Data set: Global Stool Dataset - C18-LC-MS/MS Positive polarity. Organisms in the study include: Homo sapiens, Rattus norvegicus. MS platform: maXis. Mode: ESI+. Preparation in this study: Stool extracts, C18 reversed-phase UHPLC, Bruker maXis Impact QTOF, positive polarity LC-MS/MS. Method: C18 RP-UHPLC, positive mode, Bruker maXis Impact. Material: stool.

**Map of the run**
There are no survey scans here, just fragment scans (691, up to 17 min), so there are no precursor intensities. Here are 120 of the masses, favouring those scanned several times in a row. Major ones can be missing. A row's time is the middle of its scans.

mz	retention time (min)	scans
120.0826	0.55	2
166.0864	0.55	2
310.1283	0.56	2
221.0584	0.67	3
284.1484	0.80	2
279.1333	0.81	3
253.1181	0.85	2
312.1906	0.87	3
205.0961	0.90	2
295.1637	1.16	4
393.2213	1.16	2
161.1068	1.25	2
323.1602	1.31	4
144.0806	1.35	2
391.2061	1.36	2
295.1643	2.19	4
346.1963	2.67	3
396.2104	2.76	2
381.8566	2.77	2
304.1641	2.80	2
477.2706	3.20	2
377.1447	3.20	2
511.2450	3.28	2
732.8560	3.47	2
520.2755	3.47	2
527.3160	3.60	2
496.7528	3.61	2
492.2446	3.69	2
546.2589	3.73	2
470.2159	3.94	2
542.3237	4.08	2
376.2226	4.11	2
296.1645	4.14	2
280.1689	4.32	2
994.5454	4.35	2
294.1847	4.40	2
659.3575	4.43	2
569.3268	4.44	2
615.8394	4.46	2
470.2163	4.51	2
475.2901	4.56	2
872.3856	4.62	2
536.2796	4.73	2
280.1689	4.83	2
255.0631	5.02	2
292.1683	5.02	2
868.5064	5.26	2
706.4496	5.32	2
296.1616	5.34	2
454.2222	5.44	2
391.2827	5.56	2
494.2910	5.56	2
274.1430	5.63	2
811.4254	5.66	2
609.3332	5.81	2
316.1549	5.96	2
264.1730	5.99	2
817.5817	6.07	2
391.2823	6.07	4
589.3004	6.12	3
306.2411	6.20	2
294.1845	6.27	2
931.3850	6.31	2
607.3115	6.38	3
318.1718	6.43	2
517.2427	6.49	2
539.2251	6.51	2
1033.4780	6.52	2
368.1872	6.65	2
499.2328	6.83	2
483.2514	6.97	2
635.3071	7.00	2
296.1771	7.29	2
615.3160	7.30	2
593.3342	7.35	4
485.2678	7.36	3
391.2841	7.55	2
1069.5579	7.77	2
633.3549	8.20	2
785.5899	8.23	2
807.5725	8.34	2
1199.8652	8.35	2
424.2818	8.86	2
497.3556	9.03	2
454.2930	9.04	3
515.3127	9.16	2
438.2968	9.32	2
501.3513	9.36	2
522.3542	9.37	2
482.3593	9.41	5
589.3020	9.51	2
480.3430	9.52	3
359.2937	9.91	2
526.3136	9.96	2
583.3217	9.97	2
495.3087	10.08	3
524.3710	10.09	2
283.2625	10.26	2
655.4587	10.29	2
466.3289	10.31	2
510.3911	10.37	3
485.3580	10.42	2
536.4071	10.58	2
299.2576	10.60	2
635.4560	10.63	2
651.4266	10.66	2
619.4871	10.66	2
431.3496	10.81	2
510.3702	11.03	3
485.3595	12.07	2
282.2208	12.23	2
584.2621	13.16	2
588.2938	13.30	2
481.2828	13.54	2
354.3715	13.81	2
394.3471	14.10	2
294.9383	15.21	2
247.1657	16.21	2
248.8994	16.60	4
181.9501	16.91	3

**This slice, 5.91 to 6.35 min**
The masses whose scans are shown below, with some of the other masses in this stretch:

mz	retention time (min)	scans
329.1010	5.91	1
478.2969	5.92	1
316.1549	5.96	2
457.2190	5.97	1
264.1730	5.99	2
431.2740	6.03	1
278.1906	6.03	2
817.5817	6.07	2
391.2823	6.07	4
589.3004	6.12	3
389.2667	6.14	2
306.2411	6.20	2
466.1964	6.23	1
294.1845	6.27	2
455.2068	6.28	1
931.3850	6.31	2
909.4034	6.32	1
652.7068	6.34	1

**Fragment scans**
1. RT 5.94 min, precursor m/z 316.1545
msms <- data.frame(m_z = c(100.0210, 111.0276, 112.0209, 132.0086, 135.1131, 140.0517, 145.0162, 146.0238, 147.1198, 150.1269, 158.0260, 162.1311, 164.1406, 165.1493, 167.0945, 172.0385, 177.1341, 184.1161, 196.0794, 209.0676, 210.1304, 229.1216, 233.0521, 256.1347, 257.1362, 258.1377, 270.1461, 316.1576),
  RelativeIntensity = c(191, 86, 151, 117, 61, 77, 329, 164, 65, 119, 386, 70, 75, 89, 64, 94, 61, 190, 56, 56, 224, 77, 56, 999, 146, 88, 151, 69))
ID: Small ions: 150.1269 C10H16N+.

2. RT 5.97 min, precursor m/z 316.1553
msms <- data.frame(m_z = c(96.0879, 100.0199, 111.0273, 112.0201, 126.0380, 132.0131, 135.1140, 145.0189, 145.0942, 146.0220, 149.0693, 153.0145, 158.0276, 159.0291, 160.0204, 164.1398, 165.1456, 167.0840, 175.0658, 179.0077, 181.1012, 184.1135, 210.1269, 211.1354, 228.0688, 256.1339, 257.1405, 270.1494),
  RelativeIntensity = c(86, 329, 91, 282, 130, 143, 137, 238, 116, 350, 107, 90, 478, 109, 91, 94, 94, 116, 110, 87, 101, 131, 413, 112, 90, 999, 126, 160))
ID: Precursor loses CH2O2 to 270.1494, C2H4O2 to 256.1339, C5H8O4 to 184.1135.

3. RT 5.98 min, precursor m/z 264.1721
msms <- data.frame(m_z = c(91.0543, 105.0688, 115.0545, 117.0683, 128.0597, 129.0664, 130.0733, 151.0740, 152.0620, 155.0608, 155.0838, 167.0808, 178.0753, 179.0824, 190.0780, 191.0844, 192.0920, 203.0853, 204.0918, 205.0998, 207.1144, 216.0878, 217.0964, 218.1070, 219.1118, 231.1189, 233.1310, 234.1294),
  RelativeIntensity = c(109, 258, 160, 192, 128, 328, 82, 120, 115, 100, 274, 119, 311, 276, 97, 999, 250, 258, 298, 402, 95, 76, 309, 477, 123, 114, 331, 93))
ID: Ion formula C19H22N+; adduct and structure open. Likely class: Dibenzocycloheptenes.
Annotated peaks:
233.1310 C18H17+ (loss of CH5N)
218.1070 C17H14+•
205.0998 C16H13+ (loss of C3H9N)
204.0918 C16H12+•
192.0920 C15H12+•
191.0844 C15H11+ (loss of C4H11N)
155.0838 C12H11+
152.0620 C12H8+•
117.0683 C9H9+
115.0545 C9H7+
105.0688 C8H9+
91.0543 C7H7+

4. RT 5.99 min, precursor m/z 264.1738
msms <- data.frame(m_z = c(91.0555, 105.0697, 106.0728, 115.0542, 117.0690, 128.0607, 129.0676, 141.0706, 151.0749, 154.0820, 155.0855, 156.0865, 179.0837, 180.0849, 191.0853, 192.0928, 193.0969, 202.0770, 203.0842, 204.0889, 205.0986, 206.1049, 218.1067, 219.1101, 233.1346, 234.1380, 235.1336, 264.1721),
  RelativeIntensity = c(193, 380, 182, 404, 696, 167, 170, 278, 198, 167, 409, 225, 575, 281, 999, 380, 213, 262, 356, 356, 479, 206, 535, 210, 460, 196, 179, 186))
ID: Ion formula C19H22N+; adduct and structure open. This scan alone may not settle the call.

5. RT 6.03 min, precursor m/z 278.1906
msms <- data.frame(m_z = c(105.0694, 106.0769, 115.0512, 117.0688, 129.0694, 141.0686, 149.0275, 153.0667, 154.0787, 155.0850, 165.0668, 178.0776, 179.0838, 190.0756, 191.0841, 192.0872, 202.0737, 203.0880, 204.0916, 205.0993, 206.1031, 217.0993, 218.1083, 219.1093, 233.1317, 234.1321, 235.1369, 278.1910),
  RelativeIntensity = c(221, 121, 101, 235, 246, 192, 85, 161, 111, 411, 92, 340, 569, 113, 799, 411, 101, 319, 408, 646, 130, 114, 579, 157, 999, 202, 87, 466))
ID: Ion formula C20H24N+; adduct and structure open. Likely class: Dibenzocycloheptenes.
Annotated peaks:
278.1910 C20H24N+ precursor
233.1317 C18H17+ (loss of C2H7N)
218.1083 C17H14+•
205.0993 C16H13+ (loss of C4H11N)
204.0916 C16H12+•
191.0841 C15H11+ (loss of C5H13N)
190.0756 C15H10+•
179.0838 C14H11+ (loss of C6H13N)
178.0776 C14H10+•
155.0850 C12H11+
141.0686 C11H9+
129.0694 C10H9+
117.0688 C9H9+
106.0769 C8H10+•
105.0694 C8H9+

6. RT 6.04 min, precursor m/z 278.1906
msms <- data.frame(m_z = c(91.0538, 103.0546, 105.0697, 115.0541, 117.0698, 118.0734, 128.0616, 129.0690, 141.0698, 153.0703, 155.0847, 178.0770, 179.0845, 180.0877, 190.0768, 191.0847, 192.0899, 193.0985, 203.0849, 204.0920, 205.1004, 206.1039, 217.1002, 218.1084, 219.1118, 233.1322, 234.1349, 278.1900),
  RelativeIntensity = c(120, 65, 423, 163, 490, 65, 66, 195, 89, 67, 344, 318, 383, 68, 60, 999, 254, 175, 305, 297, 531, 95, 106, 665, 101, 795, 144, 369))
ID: Ion formula C20H24N+; adduct and structure open. Likely class: Dibenzocycloheptenes.
Annotated peaks:
278.1900 C20H24N+ precursor
233.1322 C18H17+ (loss of C2H7N)
218.1084 C17H14+•
205.1004 C16H13+ (loss of C4H11N)
204.0920 C16H12+•
191.0847 C15H11+ (loss of C5H13N)
179.0845 C14H11+ (loss of C6H13N)
178.0770 C14H10+•
155.0847 C12H11+
153.0703 C12H9+
141.0698 C11H9+
129.0690 C10H9+
117.0698 C9H9+
115.0541 C9H7+
105.0697 C8H9+
103.0546 C8H7+
91.0538 C7H7+

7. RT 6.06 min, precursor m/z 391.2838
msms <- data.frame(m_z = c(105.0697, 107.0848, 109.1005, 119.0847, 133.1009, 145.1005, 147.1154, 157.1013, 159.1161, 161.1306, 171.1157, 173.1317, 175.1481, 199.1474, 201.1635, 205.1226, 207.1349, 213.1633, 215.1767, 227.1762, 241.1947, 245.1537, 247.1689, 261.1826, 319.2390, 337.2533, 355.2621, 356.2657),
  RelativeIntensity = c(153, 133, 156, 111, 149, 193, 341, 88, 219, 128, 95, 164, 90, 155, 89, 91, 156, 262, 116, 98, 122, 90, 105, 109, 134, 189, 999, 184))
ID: C24H39O4+; most likely C24H38O4 as [M+H]+. No structure assigned. Likely class: Steroids and steroid derivatives.
Annotated peaks:
355.2621 C24H35O2+ (loss of 2 H2O)
337.2533 C24H33O+ (loss of 3 H2O)
319.2390 C24H31+
261.1826 C17H25O2+
247.1689 C16H23O2+
245.1537 C16H21O2+
241.1947 C18H25+
213.1633 C16H21+
205.1226 C13H17O2+
201.1635 C15H21+
199.1474 C15H19+
175.1481 C13H19+
173.1317 C13H17+
171.1157 C13H15+
159.1161 C12H15+
157.1013 C12H13+
147.1154 C11H15+
145.1005 C11H13+
133.1009 C10H13+
119.0847 C9H11+
109.1005 C8H13+
107.0848 C8H11+
105.0697 C8H9+
Ranked candidates:
CC(CCC(=O)O)C1CCC2C3CC(=O)C4CC(O)CCC4(C)C3CCC12C as [M+H]+ 0.16
3beta,7beta-Dihydroxychol-5-en-24-oic Acid, CC(CCC(=O)O)C1CCC2C3C(O)C=C4CC(O)CCC4(C)C3CCC12C as [M+H]+ 0.06
Muricholic acid, CC(CCC(=O)O)C1CCC2C3C(O)C(O)C4CC(O)CCC4(C)C3CCC12C as [M+H-H2O]+ 0.04
12alpha-hydroxy-3-oxo-5beta-cholan-24-oate, CC(CCC(=O)O)C1CCC2C3CCC4CC(=O)CCC4(C)C3CC(O)C12C as [M+H]+ 0.04
something else 0.70

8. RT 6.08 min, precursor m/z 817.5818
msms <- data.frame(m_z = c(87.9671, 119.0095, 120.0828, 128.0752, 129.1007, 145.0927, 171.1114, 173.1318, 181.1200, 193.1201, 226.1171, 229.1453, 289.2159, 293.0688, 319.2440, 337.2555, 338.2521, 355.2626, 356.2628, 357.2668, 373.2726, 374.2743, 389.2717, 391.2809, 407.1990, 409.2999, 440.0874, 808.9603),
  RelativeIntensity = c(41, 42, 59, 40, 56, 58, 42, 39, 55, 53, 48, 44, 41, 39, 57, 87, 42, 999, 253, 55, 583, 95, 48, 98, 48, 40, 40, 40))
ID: Ion formula C48H81O10+; adduct and structure open. Likely class: Steroids and steroid derivatives.
Annotated peaks:
407.1990 C29H27O2+
391.2809 C24H39O4+
373.2726 C24H37O3+
355.2626 C24H35O2+
337.2555 C17H37O6+
289.2159 C19H29O2+
193.1201 C12H17O2+

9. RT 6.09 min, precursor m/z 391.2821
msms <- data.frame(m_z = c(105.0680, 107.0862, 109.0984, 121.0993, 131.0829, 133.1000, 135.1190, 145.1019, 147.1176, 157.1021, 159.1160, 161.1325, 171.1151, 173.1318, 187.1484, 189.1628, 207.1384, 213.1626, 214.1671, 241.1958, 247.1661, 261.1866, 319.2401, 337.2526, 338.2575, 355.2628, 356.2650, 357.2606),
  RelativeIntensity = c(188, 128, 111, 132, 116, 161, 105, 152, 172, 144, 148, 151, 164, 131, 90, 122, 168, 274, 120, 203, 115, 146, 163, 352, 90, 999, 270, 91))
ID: Neutral formula C24H40O5 ([M+H-H2O]+); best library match cholic acid, SMILES C12(C)CCC(O)CC1CC(O)C1C2CC(O)C2(C)C(C(C)CCC(=O)O)CCC12.
Annotated peaks:
355.2628 C24H35O2+ (loss of 2 H2O)
337.2526 C24H33O+ (loss of 3 H2O)
319.2401 C24H31+
241.1958 C18H25+
213.1626 C16H21+
207.1384 C13H19O2+
189.1628 C14H21+
187.1484 C14H19+
173.1318 C13H17+
171.1151 C13H15+
161.1325 C12H17+
159.1160 C12H15+
133.1000 C10H13+
107.0862 C8H11+

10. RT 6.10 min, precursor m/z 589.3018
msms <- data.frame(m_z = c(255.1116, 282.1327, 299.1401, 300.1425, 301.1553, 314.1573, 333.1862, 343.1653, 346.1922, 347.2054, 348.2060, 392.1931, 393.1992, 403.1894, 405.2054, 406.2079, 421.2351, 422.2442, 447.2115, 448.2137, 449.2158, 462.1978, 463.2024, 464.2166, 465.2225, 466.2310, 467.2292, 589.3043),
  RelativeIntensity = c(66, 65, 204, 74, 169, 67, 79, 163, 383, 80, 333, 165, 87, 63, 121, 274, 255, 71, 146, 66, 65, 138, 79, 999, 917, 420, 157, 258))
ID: C33H41N4O6+; most likely C33H40N4O6 as [M+H]+. No structure assigned. Likely class: Tetrapyrroles and derivatives.
Annotated peaks:
589.3043 C33H41N4O6+ precursor
466.2310 C26H32N3O5+
465.2225 C28H33O6+
464.2166 C26H30N3O5+
463.2024 C30H27N2O3+
462.1978 C26H28N3O5+
449.2158 C25H29N4O4+
447.2115 C28H31O5+
406.2079 C21H30N2O6+•
405.2054 C26H29O4+
403.1894 C26H27O4+
393.1992 C20H29N2O6+
348.2060 C22H26N3O+
347.2054 C18H27N4O3+
343.1653 C19H23N2O4+
282.1327 C14H20NO5+
255.1116 C15H15N2O2+
Ranked candidates for C33H40N4O6 [M+H]+:
CC=C1C(=CC2=NC(=Cc3[nH]c(CC4NC(=O)C(CC)=C4C)c(C)c3CCC(=O)O)C(CCC(=O)O)=C2C)NC(=O)C1C (in silico) 0.13
something else 0.87

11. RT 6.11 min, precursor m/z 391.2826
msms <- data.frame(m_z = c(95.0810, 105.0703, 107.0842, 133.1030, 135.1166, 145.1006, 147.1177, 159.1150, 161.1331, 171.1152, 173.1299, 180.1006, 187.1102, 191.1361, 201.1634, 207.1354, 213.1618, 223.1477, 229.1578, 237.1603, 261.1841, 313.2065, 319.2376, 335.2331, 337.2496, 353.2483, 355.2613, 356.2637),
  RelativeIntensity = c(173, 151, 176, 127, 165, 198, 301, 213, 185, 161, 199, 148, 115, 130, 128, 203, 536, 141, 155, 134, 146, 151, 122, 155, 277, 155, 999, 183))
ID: C24H39O4+; most likely C24H40O5 as [M+H-H2O]+. No structure assigned.
Annotated peaks:
355.2613 C24H35O2+ (loss of 2 H2O)
337.2496 C24H33O+ (loss of 3 H2O)
261.1841 C17H25O2+
229.1578 C16H21O+
213.1618 C16H21+
201.1634 C15H21+
187.1102 C13H15O+
171.1152 C13H15+
159.1150 C12H15+
145.1006 C11H13+
135.1166 C10H15+
107.0842 C8H11+
105.0703 C8H9+
Ranked candidates:
3a,7k-chenodeoxy-cholic-acid, CC(CCC(=O)O)C1CCC2C3C(=O)CC4CC(O)CCC4(C)C3CCC12C as [M+H]+ 0.15
3alpha,12alpha-Dihydroxy-5beta-chol-7-en-24-oic Acid, CC(CCC(=O)O)C1CCC2C3=CCC4CC(O)CCC4(C)C3CC(O)C21C as [M+H]+ 0.10
7alpha,12alpha-Dihydroxy-5beta-chol-3-en-24-oic Acid, CC(CCC(=O)O)C1CCC2C3C(O)CC4C=CCCC4(C)C3CC(O)C12C as [M+H]+ 0.08
CC(CCC(=O)O)C1CCC2C3C(O)CC4CC(O)CCC4(C)C3C(O)CC12C as [M+H-H2O]+ 0.06
3a,4b,12a-Trihydroxy-5b-cholanoic acid, CC(CCC(=O)O)C1CCC2C3CCC4C(O)C(O)CCC4(C)C3CC(O)C12C as [M+H-H2O]+ 0.06
something else 0.55

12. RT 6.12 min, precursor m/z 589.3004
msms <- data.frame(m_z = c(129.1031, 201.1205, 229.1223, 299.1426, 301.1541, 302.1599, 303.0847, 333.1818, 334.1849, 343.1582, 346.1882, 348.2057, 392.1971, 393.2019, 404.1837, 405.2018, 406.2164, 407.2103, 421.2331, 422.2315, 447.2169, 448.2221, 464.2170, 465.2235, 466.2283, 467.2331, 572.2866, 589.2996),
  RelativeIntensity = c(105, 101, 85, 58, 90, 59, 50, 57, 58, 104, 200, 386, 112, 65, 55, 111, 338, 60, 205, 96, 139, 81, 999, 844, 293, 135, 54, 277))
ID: C33H41N4O6+; most likely C33H40N4O6 as [M+H]+. No structure assigned. Likely class: Tetrapyrroles and derivatives.
Annotated peaks:
589.2996 C33H41N4O6+ precursor
465.2235 C28H33O6+
422.2315 C26H32NO4+
407.2103 C28H27N2O+
406.2164 C29H28NO+
404.1837 C25H26NO4+
348.2057 C22H26N3O+
346.1882 C22H24N3O+
343.1582 C14H23N4O6+
302.1599 C14H24NO6+
301.1541 C17H21N2O3+
299.1426 C22H19O+
229.1223 C15H17O2+
Ranked candidates for C33H40N4O6 [M+H]+:
CC=C1C(=CC2=NC(=Cc3[nH]c(CC4NC(=O)C(CC)=C4C)c(C)c3CCC(=O)O)C(CCC(=O)O)=C2C)NC(=O)C1C (in silico) 0.13
something else 0.87

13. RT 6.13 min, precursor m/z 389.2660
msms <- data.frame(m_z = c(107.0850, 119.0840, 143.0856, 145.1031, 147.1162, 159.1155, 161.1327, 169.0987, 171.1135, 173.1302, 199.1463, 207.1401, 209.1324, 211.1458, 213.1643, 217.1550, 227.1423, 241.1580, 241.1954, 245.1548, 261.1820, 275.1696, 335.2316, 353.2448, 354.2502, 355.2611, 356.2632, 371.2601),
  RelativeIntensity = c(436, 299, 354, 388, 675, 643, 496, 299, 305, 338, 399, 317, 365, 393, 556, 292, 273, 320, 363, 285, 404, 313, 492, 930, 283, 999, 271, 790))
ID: C24H37O4+; most likely C24H36O4 as [M+H]+. No structure assigned.

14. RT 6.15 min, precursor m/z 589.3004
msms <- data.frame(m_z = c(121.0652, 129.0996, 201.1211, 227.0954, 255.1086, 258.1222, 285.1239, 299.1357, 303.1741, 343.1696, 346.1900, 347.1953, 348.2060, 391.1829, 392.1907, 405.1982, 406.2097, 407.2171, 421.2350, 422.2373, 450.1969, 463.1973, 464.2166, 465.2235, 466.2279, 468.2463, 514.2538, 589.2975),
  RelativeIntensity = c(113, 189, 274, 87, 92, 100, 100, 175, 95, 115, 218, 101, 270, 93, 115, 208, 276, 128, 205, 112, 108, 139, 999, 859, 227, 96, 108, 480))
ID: C33H41N4O6+; most likely C33H40N4O6 as [M+H]+. No structure assigned. Likely class: Tetrapyrroles and derivatives.
Annotated peaks:
589.2975 C33H41N4O6+ precursor
514.2538 C32H36NO5+ (loss of CH5N3O)
468.2463 C26H34N3O5+
465.2235 C28H33O6+
464.2166 C26H30N3O5+
422.2373 C22H34N2O6+•
406.2097 C24H28N3O3+
405.1982 C21H29N2O6+
392.1907 C20H28N2O6+•
391.1829 C20H27N2O6+
348.2060 C22H26N3O+
346.1900 C22H24N3O+
343.1696 C24H23O2+
303.1741 C22H23O+
285.1239 C16H17N2O3+
258.1222 C14H16N3O2+
255.1086 C10H15N4O4+
201.1211 C9H17N2O3+
121.0652 C8H9O+
Ranked candidates for C33H40N4O6 [M+H]+:
CC=C1C(=CC2=NC(=Cc3[nH]c(CC4NC(=O)C(CC)=C4C)c(C)c3CCC(=O)O)C(CCC(=O)O)=C2C)NC(=O)C1C (in silico) 0.13
something else 0.87

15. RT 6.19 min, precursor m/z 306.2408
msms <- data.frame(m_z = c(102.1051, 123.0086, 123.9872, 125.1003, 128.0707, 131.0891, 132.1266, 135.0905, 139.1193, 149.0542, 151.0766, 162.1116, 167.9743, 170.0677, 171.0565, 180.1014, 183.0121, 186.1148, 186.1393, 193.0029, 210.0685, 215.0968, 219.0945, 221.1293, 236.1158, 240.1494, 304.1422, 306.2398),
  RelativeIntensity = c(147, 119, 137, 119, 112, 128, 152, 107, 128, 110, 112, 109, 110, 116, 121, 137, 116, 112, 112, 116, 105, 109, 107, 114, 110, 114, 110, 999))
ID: Best ion formula, uncertain: C19H32NO2+. This scan alone may not settle the call. Some main peaks are unassigned, so the spectrum may be mixed.

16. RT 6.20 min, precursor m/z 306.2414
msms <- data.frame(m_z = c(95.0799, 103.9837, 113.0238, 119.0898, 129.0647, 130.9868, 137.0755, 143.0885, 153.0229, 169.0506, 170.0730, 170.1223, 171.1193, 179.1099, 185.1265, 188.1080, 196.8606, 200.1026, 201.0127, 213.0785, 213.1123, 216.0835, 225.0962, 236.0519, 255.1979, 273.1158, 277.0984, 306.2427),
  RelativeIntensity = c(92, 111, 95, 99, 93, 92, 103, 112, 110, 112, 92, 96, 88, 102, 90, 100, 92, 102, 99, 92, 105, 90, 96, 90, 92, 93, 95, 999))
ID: Best ion formula, uncertain: C19H32NO2+.

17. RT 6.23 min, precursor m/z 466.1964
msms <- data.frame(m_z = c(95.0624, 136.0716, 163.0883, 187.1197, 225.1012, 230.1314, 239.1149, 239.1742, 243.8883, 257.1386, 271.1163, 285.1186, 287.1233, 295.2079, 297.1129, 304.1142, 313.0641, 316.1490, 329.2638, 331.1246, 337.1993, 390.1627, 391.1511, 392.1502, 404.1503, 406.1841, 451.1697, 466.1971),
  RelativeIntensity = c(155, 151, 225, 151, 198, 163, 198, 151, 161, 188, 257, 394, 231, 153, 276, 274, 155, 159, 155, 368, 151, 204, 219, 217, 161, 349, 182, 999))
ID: Best ion formula, uncertain: C25H28N3O6+. This scan alone may not settle the call.
Annotated peaks:
466.1971 C25H28N3O6+ precursor
451.1697 C24H25N3O6+•
404.1503 C24H22NO5+ (loss of CH6N2O)
392.1502 C23H22NO5+ (loss of C2H6N2O)
391.1511 C24H23O5+ (loss of CH5N3O)
390.1627 C19H24N3O6+ (loss of C6H4)
316.1490 C13H22N3O6+
287.1233 C12H19N2O6+
285.1186 C13H19NO6+•
271.1163 C13H19O6+
257.1386 C13H21O5+
239.1149 C12H17NO4+•
225.1012 C14H13N2O+
136.0716 C3H10N3O3+
Ranked candidates for C25H27N3O6 [M+H]+:
Uroerythrin, C=CC1=C(C)C(=O)N=C1C=c1[nH]c(=Cc2[nH]c(O)c(C)c2CCC(=O)O)c(CCC(=O)O)c1C 0.17
C=CC1=C(C)C(C=c2[nH]c(=Cc3[nH]c(O)c(C)c3CCC(=O)O)c(CCC(=O)O)c2C)=NC1=O 0.06
C=CC1=C(C)C(=O)NC1=Cc1[nH]c(C=C2NC(=O)C(C)=C2CCC(=O)O)c(CCC(=O)O)c1C 0.05
C=CC1=C(C)C(=Cc2[nH]c(C=C3NC(=O)C(C)=C3CCC(=O)O)c(CCC(=O)O)c2C)NC1=O 0.04
C=Cc1c(C=c2[nH]c(=CC3=NC(=O)C(C)=C3CCC(=O)O)c(CCC(=O)O)c2C)[nH]c(O)c1C 0.03
something else 0.65

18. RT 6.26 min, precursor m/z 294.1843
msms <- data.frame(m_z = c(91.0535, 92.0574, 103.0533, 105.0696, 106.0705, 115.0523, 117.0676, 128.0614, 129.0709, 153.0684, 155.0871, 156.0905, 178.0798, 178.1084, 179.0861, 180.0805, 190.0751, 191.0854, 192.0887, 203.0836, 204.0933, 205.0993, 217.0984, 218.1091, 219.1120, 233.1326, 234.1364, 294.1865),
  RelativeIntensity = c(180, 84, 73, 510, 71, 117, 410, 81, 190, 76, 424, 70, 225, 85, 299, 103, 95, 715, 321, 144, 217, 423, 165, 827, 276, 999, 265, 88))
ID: Tentative formulas, best first: C20H24NO+ 0.94. The first would be C20H23NO as [M+H]+. Under C20H24NO+: fragment formulas: 233.1326 C18H17+, 205.0993 C16H13+, 191.0854 C15H11+, 180.0805 C13H10N+, 153.0684 C12H9+, 105.0696 C8H9+, 103.0533 C8H7+, 91.0535 C7H7+.

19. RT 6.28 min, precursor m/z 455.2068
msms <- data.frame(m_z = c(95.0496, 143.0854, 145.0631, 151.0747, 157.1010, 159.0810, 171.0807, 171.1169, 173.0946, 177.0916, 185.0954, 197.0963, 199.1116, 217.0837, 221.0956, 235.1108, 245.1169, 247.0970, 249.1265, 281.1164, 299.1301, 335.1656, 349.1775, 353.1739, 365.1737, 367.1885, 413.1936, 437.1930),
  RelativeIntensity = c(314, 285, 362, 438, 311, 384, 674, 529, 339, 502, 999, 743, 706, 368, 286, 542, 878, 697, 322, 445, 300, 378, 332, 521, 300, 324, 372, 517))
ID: Ion formula C26H31O7+; adduct and structure open.
Annotated peaks:
437.1930 C26H29O6+ (loss of H2O)
413.1936 C24H29O6+ (loss of C2H2O)
367.1885 C23H27O4+ (loss of C3H4O3)
365.1737 C23H25O4+ (loss of C3H6O3)
353.1739 C22H25O4+
349.1775 C23H25O3+
281.1164 C18H17O3+
249.1265 C18H17O+
247.0970 C14H15O4+
245.1169 C15H17O3+
235.1108 C17H15O+
221.0956 C16H13O+
217.0837 C13H13O3+
199.1116 C14H15O+
197.0963 C14H13O+
185.0954 C13H13O+
173.0946 C12H13O+
171.1169 C13H15+
171.0807 C12H11O+
157.1010 C12H13+
151.0747 C9H11O2+
145.0631 C10H9O+
143.0854 C11H11+
95.0496 C6H7O+

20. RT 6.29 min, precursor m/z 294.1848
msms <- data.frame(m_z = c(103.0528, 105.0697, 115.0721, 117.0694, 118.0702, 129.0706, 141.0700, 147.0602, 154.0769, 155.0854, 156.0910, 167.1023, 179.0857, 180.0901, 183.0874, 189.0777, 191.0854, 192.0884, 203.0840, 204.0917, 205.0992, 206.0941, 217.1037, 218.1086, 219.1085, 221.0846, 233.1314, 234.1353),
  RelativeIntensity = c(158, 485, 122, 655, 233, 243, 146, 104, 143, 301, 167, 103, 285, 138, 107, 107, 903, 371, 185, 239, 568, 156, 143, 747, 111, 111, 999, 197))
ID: [M+H]+ of C20H23NO, probably Amitriptylinoxide, C[N+](C)([O-])CCC=C1c2ccccc2CCc2ccccc21.
Annotated peaks:
233.1314 C18H17+ (*CCC=C1c2ccccc2CCc2ccccc21)
218.1086 C17H14+•
206.0941 C15H12N+ (loss of C5H12O)
205.0992 C16H13+ (*C=C1c2ccccc2CCc2ccccc21)
204.0917 C16H12+•
191.0854 C15H11+
179.0857 C14H11+
155.0854 C12H11+
154.0769 C12H10+•
141.0700 C11H9+
117.0694 C9H9+
105.0697 C8H9+
103.0528 C8H7+
Ranked candidates for C20H23NO [M+H]+:
Amitriptylinoxide, C[N+](C)([O-])CCC=C1c2ccccc2CCc2ccccc21 0.75
OCCNCCC=C1c2ccccc2CCc2ccccc21 (in silico) 0.03
something else 0.22

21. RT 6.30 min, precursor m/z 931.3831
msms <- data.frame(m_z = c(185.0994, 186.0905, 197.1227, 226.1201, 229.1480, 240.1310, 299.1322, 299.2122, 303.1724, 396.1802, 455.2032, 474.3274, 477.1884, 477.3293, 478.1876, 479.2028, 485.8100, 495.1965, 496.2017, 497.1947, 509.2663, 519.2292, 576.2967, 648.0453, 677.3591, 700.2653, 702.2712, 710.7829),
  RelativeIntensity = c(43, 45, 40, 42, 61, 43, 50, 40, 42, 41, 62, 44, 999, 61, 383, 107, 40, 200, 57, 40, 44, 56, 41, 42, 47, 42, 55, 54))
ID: Best ion formula, uncertain: C50H55N6O12+. Another ion of the same compound would help confirm this.
Annotated peaks:
700.2653 C41H38N3O8+
303.1724 C22H23O+
299.2122 C19H27N2O+
197.1227 C5H17N4O4+
186.0905 C12H12NO+

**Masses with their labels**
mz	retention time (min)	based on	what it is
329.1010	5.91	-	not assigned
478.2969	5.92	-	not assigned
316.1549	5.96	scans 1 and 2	not assigned
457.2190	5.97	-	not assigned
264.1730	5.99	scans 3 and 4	C19H22N+
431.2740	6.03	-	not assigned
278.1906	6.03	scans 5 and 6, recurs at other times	C20H24N+ (perhaps background, or a peak's tail)
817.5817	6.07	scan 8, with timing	probably [2M+H]+ of the molecule that gives 391.2823 (putatively cholic acid)
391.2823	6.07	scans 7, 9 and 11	putatively cholic acid, C24H40O5 [M+H-H2O]+
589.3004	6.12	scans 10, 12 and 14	probably C33H40N4O6 [M+H]+
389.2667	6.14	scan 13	probably C24H36O4 [M+H]+
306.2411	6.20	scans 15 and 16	tentatively C19H32NO2+ (the spectrum may be mixed)
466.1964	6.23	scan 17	tentatively C25H28N3O6+
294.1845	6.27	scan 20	likely Amitriptylinoxide, C20H23NO [M+H]+
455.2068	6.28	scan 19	C26H31O7+
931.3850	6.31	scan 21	tentatively C50H55N6O12+
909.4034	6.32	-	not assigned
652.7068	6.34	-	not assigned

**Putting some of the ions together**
- At 6.07 min, 2 masses probably come from one molecule, putatively cholic acid (C24H40O5): 391.2823 [M+H-H2O]+ and 817.5817 [2M+H]+.